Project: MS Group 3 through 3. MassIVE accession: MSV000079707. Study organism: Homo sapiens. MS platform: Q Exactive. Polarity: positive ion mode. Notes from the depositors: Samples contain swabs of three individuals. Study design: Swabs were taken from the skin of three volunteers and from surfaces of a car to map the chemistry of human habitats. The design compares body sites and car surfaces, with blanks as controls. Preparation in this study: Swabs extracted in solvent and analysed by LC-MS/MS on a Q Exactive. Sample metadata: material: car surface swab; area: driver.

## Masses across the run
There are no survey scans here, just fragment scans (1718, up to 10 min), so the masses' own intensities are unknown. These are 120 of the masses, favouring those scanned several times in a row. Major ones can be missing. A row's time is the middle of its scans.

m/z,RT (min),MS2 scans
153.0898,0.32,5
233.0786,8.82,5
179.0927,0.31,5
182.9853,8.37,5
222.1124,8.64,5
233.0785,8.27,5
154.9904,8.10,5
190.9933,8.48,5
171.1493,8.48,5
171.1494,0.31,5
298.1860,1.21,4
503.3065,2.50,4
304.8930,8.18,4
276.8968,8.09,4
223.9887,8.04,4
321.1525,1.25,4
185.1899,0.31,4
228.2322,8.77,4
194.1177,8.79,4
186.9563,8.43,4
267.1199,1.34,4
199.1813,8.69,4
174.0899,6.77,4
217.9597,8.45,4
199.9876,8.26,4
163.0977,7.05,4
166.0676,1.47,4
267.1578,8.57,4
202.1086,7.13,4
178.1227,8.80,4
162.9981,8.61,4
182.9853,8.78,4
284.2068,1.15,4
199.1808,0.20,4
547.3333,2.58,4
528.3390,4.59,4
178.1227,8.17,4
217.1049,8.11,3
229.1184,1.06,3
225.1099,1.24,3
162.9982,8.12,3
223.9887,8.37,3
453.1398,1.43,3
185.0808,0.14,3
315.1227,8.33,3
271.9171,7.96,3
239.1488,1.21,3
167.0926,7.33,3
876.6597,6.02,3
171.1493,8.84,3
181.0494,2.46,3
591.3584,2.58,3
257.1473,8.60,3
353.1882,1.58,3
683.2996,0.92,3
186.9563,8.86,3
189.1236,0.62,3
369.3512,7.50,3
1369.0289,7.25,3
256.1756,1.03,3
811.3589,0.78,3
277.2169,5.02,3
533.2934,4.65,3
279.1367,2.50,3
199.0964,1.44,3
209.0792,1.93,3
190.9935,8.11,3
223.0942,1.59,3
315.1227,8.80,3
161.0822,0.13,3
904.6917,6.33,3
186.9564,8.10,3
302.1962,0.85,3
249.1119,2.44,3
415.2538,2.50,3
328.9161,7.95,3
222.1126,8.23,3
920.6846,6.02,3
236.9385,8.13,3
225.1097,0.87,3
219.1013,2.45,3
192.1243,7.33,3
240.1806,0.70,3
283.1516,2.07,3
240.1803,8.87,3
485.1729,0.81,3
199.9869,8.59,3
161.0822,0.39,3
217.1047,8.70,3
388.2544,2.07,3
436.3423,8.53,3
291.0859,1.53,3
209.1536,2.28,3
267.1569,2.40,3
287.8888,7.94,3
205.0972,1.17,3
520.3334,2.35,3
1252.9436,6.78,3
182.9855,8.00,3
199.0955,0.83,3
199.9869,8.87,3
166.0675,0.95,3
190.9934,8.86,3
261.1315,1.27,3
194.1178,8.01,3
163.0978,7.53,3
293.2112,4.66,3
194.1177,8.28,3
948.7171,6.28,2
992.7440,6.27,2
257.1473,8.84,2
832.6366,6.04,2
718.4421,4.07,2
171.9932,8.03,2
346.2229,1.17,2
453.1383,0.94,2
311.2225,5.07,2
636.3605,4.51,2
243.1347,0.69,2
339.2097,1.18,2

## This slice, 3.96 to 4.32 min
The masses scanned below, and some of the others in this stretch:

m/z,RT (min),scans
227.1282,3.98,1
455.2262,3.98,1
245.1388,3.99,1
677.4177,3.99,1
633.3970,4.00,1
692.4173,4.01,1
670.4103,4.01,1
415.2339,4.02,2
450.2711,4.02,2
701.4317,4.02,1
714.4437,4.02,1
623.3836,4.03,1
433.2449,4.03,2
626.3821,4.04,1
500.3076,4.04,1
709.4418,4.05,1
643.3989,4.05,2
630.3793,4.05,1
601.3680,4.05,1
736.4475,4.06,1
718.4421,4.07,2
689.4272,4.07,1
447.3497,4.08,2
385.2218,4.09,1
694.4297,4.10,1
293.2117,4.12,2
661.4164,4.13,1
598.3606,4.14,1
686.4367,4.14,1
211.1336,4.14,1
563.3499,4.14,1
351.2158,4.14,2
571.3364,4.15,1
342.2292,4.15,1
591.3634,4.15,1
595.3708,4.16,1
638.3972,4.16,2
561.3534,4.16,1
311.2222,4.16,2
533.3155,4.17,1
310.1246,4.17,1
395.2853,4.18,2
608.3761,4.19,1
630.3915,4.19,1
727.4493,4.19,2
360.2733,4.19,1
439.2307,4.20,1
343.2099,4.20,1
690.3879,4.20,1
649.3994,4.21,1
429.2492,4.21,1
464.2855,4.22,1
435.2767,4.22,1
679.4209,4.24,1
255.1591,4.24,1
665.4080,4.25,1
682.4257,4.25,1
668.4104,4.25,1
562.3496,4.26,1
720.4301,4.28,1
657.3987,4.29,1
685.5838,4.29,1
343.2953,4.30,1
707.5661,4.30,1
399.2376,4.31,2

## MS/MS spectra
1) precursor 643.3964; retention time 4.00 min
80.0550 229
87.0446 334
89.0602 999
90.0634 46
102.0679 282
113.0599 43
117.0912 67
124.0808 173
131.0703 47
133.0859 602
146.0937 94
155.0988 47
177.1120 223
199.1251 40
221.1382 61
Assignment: Small ions: 117.0912 C6H13O2+, 89.0602 C4H9O2+, 87.0446 C4H7O2+. Commonly read as 89.0602 (polyethylene glycol unit), though other structures fit.

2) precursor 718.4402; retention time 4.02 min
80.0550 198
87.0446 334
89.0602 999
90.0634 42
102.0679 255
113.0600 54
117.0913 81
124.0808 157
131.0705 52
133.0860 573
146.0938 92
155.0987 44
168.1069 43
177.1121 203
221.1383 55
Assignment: Ion formula probably C36H64NO13+.
Annotated peaks: 221.1383: C10H21O5+; 131.0705: C6H11O3+; 117.0913: C6H13O2+; 113.0600: C6H9O2+; 89.0602: C4H9O2+; 87.0446: C4H7O2+

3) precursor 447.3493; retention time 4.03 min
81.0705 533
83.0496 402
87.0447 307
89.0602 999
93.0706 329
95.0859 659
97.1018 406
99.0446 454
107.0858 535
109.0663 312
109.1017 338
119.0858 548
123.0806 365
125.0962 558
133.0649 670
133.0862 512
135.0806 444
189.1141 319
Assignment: Small ions: 135.0806 C9H11O+, 125.0962 C8H13O+, 123.0806 C8H11O+, 119.0858 C9H11+, 109.1017 C8H13+, 107.0858 C8H11+, 99.0446 C5H7O2+, 97.1018 C7H13+, 95.0859 C7H11+, 93.0706 C7H9+, 89.0602 C4H9O2+, 87.0447 C4H7O2+, 83.0496 C5H7O+, 81.0705 C6H9+. Commonly read as 89.0602 (polyethylene glycol unit), though other structures fit.

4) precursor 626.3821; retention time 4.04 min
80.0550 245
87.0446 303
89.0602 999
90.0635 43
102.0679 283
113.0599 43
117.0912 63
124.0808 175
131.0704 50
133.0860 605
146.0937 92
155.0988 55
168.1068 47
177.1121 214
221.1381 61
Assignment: Ranked ion formulas (unconfirmed): C33H57NO8P+ 0.47. Small ions: 117.0912 C6H13O2+, 89.0602 C4H9O2+, 87.0446 C4H7O2+. Commonly read as 89.0602 (polyethylene glycol unit), though other structures fit.

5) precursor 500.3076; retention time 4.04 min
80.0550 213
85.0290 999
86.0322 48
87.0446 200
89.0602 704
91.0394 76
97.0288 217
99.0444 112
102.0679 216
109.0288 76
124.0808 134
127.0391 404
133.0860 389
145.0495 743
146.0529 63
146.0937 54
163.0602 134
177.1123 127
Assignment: Ion C22H46NO11+, likely [M+NH4]+ of C22H42O11; structure open.
Annotated peaks: 163.0602: C6H11O5+; 145.0495: C6H9O4+; 127.0391: C6H7O3+; 109.0288: C6H5O2+; 99.0444: C5H7O2+; 97.0288: C5H5O2+; 91.0394: C3H7O3+; 89.0602: C4H9O2+; 87.0446: C4H7O2+; 85.0290: C4H5O2+

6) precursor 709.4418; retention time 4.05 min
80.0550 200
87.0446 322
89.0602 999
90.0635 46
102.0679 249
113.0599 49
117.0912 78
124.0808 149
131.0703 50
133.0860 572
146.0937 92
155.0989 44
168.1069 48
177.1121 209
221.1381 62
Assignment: Small ions: 131.0703 C6H11O3+, 117.0912 C6H13O2+, 89.0602 C4H9O2+, 87.0446 C4H7O2+. Commonly read as 89.0602 (polyethylene glycol unit), though other structures fit.

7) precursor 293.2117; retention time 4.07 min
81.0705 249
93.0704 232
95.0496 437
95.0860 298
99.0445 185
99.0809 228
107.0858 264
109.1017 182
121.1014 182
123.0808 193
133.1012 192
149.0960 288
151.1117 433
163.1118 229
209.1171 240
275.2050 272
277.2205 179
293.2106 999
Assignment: Ion formula C18H29O3+; adduct and structure open.
Annotated peaks: 293.2106: precursor; 209.1171: C12H17O3+ loss of C6H12; 163.1118: C11H15O+; 151.1117: C10H15O+; 149.0960: C10H13O+; 123.0808: C8H11O+; 121.1014: C9H13+; 109.1017: C8H13+; 107.0858: C8H11+; 99.0809: C6H11O+; 99.0445: C5H7O2+; 95.0860: C7H11+; 95.0496: C6H7O+; 93.0704: C7H9+; 81.0705: C6H9+

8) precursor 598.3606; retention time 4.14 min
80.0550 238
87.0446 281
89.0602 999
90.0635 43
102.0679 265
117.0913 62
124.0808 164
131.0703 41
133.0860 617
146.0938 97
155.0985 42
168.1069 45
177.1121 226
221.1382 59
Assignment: Small ions: 117.0913 C6H13O2+, 89.0602 C4H9O2+, 87.0446 C4H7O2+. Commonly read as 89.0602 (polyethylene glycol unit), though other structures fit.

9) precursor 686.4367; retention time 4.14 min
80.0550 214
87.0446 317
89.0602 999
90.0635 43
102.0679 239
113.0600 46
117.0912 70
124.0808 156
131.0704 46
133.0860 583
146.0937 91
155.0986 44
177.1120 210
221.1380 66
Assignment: Small ions: 117.0912 C6H13O2+, 89.0602 C4H9O2+, 87.0446 C4H7O2+. Commonly read as 89.0602 (polyethylene glycol unit), though other structures fit.

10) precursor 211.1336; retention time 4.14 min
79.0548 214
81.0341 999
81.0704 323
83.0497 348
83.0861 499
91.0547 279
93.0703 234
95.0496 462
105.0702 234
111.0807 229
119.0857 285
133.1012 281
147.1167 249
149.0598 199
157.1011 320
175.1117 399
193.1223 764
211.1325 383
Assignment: Ion C12H19O3+, likely [M+H]+ of C12H18O3; structure open.
Possible structures for C12H18O3 [M+H]+ (probability): 2-furan-octanoic acid, O=C(O)CCCCCCCc1ccco1 11%; something else 89%
Annotated peaks: 211.1325: precursor; 193.1223: C12H17O2+ loss of H2O; 175.1117: C12H15O+ loss of 2 H2O; 157.1011: C12H13+ loss of 3 H2O; 149.0598: C9H9O2+; 147.1167: C11H15+ loss of CH2O2 + H2O; 119.0857: C9H11+ loss of C3H8O3; 111.0807: C7H11O+; 105.0702: C8H9+; 95.0496: C6H7O+; 93.0703: C7H9+; 91.0547: C7H7+; 83.0861: C6H11+; 83.0497: C5H7O+; 81.0704: C6H9+; 81.0341: C5H5O+; 79.0548: C6H7+

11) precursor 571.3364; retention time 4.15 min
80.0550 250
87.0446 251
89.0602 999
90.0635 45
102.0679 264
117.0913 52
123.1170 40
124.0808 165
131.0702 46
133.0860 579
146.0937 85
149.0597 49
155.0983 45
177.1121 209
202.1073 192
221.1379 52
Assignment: Small ions: 117.0913 C6H13O2+, 89.0602 C4H9O2+, 87.0446 C4H7O2+. Commonly read as 89.0602 (polyethylene glycol unit), though other structures fit.

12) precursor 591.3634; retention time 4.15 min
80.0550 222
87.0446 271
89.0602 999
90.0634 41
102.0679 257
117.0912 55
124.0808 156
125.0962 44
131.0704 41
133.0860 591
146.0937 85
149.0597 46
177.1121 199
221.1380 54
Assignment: Small ions: 117.0912 C6H13O2+, 89.0602 C4H9O2+, 87.0446 C4H7O2+. Commonly read as 89.0602 (polyethylene glycol unit), though other structures fit.

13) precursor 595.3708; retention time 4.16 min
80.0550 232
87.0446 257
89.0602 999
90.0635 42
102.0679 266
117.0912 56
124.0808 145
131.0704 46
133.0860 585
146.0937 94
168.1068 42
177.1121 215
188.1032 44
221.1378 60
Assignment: Small ions: 117.0912 C6H13O2+, 89.0602 C4H9O2+, 87.0446 C4H7O2+. Commonly read as 89.0602 (polyethylene glycol unit), though other structures fit.

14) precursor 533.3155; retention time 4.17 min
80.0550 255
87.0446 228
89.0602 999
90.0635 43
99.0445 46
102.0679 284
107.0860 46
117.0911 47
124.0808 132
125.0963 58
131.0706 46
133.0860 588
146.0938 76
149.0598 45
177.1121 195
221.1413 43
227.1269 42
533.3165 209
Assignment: Small ions: 125.0963 C8H13O+, 89.0602 C4H9O2+, 87.0446 C4H7O2+. Commonly read as 89.0602 (polyethylene glycol unit), though other structures fit.

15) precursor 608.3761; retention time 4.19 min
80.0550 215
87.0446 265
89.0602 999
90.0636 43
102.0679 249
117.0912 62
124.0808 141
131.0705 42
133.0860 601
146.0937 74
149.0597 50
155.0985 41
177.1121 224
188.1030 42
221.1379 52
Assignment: Small ions: 117.0912 C6H13O2+, 89.0602 C4H9O2+, 87.0446 C4H7O2+. Commonly read as 89.0602 (polyethylene glycol unit), though other structures fit.

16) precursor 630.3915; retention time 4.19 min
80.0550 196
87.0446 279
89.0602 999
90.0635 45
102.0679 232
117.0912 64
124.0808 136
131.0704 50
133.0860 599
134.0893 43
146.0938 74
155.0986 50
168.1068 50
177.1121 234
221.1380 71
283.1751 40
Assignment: Small ions: 117.0912 C6H13O2+, 89.0602 C4H9O2+, 87.0446 C4H7O2+. Commonly read as 89.0602 (polyethylene glycol unit), though other structures fit.

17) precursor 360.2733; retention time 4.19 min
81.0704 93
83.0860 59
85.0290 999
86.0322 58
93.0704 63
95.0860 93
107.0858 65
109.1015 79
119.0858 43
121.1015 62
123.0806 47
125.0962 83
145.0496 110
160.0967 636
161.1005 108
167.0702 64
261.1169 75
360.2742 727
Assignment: Lipid: CAR 12:0;O (C19H37NO5, [M+H]+).
Annotated peaks: 360.2742: precursor; 167.0702: C9H11O3+; 160.0967: C7H14NO3+; 145.0496: C6H9O4+; 125.0962: C8H13O+; 123.0806: C8H11O+; 121.1015: C9H13+; 119.0858: C9H11+; 109.1015: C8H13+; 107.0858: C8H11+; 95.0860: C7H11+; 93.0704: C7H9+; 85.0290: C4H5O2+; 83.0860: C6H11+; 81.0704: C6H9+

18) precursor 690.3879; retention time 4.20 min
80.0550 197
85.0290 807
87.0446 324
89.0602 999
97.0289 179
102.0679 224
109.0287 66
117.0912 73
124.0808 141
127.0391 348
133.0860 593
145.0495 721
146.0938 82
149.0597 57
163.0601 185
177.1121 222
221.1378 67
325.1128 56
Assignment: Tentatively CCCCCCCCCCCCOC1OC(CO)C(OC2OC(CO)C(OC3OC(CO)C(O)C(O)C3O)C(O)C2O)C(O)C1O or a related isomer (C30H56O16, [M+NH4]+).
Possible structures for C30H56O16 [M+NH4]+ (probability): CCCCCCCCCCCCOC1OC(CO)C(OC2OC(CO)C(OC3OC(CO)C(O)C(O)C3O)C(O)C2O)C(O)C1O 18%; CCCCCCCCCCCCOC1OC(CO)C(O)C(OC2OC(CO)C(O)C(OC3OC(CO)C(O)C(O)C3O)C2O)C1O 6%; something else 76%
Annotated peaks: 325.1128: C12H21O10+; 221.1378: C10H21O5+; 163.0601: C6H11O5+; 149.0597: C9H9O2+; 145.0495: C6H9O4+; 127.0391: C6H7O3+; 117.0912: C6H13O2+; 109.0287: C6H5O2+; 97.0289: C5H5O2+; 89.0602: C4H9O2+; 87.0446: C4H7O2+; 85.0290: C4H5O2+

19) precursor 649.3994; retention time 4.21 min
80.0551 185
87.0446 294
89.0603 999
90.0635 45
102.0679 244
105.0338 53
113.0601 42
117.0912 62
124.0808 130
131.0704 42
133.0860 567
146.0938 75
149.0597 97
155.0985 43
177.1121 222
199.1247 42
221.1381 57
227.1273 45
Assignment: Small ions: 117.0912 C6H13O2+, 89.0603 C4H9O2+, 87.0446 C4H7O2+. Commonly read as 89.0603 (polyethylene glycol unit), though other structures fit.

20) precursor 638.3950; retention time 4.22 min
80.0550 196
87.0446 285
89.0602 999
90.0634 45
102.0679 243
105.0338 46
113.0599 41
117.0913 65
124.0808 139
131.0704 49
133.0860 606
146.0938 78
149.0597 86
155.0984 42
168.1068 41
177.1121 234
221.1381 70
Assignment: Ion C27H60NO15+, likely [M+NH4]+ of C27H56O15; structure open.
Possible structures for C27H56O15 [M+NH4]+ (probability): OCCOCCOCCOCCOCCOCCOCC(O)COCCOCCOCCOCCOCCOCCO (in silico) 11%; COC(O)COCCOCCOCCOCCOCCOCCOCCOCCOCCOCCOCCOCCO 4%; something else 85%
Annotated peaks: 221.1381: C10H21O5+; 149.0597: C9H9O2+; 131.0704: C6H11O3+; 117.0913: C6H13O2+; 113.0599: C6H9O2+; 105.0338: C7H5O+; 89.0602: C4H9O2+; 87.0446: C4H7O2+

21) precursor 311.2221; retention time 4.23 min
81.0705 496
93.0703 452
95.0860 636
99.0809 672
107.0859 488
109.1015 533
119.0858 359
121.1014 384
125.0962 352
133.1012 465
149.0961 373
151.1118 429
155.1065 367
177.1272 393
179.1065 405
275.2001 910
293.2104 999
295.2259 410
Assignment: Ion formula C18H31O4+; adduct and structure open.
Annotated peaks: 293.2104: C18H29O3+ loss of H2O; 275.2001: C18H27O2+ loss of 2 H2O; 179.1065: C11H15O2+; 177.1272: C12H17O+; 155.1065: C9H15O2+; 151.1118: C10H15O+; 149.0961: C10H13O+; 125.0962: C8H13O+; 121.1014: C9H13+; 119.0858: C9H11+; 109.1015: C8H13+; 107.0859: C8H11+; 99.0809: C6H11O+; 95.0860: C7H11+; 93.0703: C7H9+; 81.0705: C6H9+

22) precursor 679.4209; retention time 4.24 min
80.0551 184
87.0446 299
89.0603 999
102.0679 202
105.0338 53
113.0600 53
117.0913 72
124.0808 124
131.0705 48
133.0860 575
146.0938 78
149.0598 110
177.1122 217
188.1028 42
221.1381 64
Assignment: Ion formula probably C29H63N2O15+. This ion alone may not settle the call.
Annotated peaks: 221.1381: C10H21O5+; 149.0598: C9H9O2+; 131.0705: C6H11O3+; 117.0913: C6H13O2+; 113.0600: C6H9O2+; 105.0338: C7H5O+; 89.0603: C4H9O2+; 87.0446: C4H7O2+

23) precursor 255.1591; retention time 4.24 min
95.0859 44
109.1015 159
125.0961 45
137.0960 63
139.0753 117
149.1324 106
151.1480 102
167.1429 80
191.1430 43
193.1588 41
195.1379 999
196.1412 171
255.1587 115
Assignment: Ion formula C14H23O4+; adduct and structure open.
Annotated peaks: 255.1587: precursor; 195.1379: C12H19O2+ loss of C2H4O2; 193.1588: C13H21O+ loss of CH2O3; 191.1430: C13H19O+ loss of CH2O2 + H2O; 167.1429: C11H19O+ loss of C3H4O3; 151.1480: C11H19+; 149.1324: C11H17+; 139.0753: C8H11O2+; 137.0960: C9H13O+; 125.0961: C8H13O+; 109.1015: C8H13+; 95.0859: C7H11+

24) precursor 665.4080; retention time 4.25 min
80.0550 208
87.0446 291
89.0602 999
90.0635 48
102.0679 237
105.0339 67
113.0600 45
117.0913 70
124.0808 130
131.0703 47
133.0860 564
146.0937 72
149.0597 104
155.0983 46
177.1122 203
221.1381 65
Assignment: Small ions: 117.0913 C6H13O2+, 89.0602 C4H9O2+, 87.0446 C4H7O2+. Commonly read as 89.0602 (polyethylene glycol unit), though other structures fit.

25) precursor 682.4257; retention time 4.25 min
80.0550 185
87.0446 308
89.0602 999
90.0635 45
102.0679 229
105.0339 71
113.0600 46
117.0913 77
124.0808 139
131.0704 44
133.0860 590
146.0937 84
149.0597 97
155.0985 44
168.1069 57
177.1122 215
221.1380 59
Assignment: Small ions: 117.0913 C6H13O2+, 89.0602 C4H9O2+, 87.0446 C4H7O2+. Commonly read as 89.0602 (polyethylene glycol unit), though other structures fit.

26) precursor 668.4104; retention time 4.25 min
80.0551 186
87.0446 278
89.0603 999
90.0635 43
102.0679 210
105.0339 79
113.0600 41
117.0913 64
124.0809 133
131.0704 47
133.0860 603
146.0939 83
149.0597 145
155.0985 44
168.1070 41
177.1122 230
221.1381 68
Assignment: Ranked ion formulas (unconfirmed): C32H63NO11P+ 0.09. Small ions: 117.0913 C6H13O2+, 89.0603 C4H9O2+, 87.0446 C4H7O2+. Commonly read as 89.0603 (polyethylene glycol unit), though other structures fit.

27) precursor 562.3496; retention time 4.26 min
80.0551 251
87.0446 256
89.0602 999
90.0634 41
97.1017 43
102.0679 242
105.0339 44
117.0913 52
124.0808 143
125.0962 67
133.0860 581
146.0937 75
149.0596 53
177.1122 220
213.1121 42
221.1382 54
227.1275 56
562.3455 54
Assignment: Small ions: 125.0962 C8H13O+, 117.0913 C6H13O2+, 89.0602 C4H9O2+, 87.0446 C4H7O2+. Commonly read as 89.0602 (polyethylene glycol unit), though other structures fit.

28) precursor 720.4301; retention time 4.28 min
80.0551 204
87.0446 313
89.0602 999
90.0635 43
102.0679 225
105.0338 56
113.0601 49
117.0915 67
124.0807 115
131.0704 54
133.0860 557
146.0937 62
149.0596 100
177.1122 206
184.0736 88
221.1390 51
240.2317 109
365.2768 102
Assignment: Ranked ion formulas (unconfirmed): C39H62NO11+ 0.28. Small ions: 131.0704 C6H11O3+, 117.0915 C6H13O2+, 89.0602 C4H9O2+, 87.0446 C4H7O2+. Commonly read as 89.0602 (polyethylene glycol unit), though other structures fit.

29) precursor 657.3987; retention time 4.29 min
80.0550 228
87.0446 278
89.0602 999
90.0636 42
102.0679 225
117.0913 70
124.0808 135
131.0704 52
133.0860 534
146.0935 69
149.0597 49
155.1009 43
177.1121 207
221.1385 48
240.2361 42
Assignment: Ranked ion formulas (unconfirmed): C38H57O9+ 0.45. Small ions: 131.0704 C6H11O3+, 117.0913 C6H13O2+, 89.0602 C4H9O2+, 87.0446 C4H7O2+. Commonly read as 89.0602 (polyethylene glycol unit), though other structures fit.

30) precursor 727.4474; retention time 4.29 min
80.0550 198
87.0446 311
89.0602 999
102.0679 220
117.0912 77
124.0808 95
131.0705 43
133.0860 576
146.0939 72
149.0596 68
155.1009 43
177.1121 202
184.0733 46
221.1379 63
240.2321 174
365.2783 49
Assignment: Small ions: 117.0912 C6H13O2+, 89.0602 C4H9O2+, 87.0446 C4H7O2+. Commonly read as 89.0602 (polyethylene glycol unit), though other structures fit.

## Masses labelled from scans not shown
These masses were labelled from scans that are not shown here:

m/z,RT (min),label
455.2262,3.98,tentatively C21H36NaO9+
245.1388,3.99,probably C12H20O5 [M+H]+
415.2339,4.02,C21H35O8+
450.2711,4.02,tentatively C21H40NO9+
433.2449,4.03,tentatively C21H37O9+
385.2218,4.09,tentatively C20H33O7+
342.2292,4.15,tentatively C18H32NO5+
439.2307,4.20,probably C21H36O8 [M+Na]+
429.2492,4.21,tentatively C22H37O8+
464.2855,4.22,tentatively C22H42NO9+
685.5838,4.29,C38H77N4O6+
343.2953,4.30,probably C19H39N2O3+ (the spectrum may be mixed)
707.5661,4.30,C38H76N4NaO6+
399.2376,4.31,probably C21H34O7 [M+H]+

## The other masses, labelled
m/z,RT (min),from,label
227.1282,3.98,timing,probably [M+H-H2O]+ of the molecule that gives 245.1388 (C12H20O5)
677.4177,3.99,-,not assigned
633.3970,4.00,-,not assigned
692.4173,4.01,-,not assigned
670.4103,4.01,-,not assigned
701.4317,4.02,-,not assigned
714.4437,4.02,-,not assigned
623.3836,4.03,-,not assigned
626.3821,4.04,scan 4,not assigned
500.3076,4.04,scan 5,probably C22H42O11 [M+NH4]+
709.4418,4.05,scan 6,not assigned
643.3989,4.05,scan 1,not assigned
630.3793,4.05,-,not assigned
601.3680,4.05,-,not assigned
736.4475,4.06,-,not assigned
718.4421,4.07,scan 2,tentatively C36H64NO13+
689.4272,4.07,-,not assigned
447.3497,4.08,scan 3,not assigned
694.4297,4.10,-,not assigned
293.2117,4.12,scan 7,C18H29O3+
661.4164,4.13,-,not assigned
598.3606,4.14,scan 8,not assigned
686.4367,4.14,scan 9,not assigned
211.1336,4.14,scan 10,probably C12H18O3 [M+H]+
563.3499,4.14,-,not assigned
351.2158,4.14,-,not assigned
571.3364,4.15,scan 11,not assigned
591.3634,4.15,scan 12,not assigned
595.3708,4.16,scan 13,not assigned
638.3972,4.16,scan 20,probably C27H56O15 [M+NH4]+
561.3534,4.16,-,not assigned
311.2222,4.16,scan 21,C18H31O4+
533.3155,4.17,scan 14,not assigned
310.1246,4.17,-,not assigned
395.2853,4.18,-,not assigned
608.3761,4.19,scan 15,not assigned
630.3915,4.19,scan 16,not assigned
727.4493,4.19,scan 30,not assigned
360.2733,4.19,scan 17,"CAR 12:0;O, C19H37NO5 [M+H]+"
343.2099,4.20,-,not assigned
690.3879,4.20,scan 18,"tentatively CCCCCCCCCCCCOC1OC(CO)C(OC2OC(CO)C(OC3OC(CO)C(O)C(O)C3O)C(O)C2O)C(O)C1O or an isomer, C30H56O16 [M+NH4]+, usually a lab contaminant"
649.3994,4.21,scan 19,not assigned
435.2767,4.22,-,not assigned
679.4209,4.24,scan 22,tentatively C29H63N2O15+
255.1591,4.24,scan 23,C14H23O4+
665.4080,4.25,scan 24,not assigned
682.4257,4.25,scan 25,not assigned
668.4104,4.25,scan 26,not assigned
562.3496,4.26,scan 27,not assigned
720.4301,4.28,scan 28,not assigned
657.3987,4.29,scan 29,not assigned

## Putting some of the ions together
- At 3.99 min, 2 masses probably come from one molecule, C12H20O5: 245.1388 [M+H]+ and 227.1282 [M+H-H2O]+.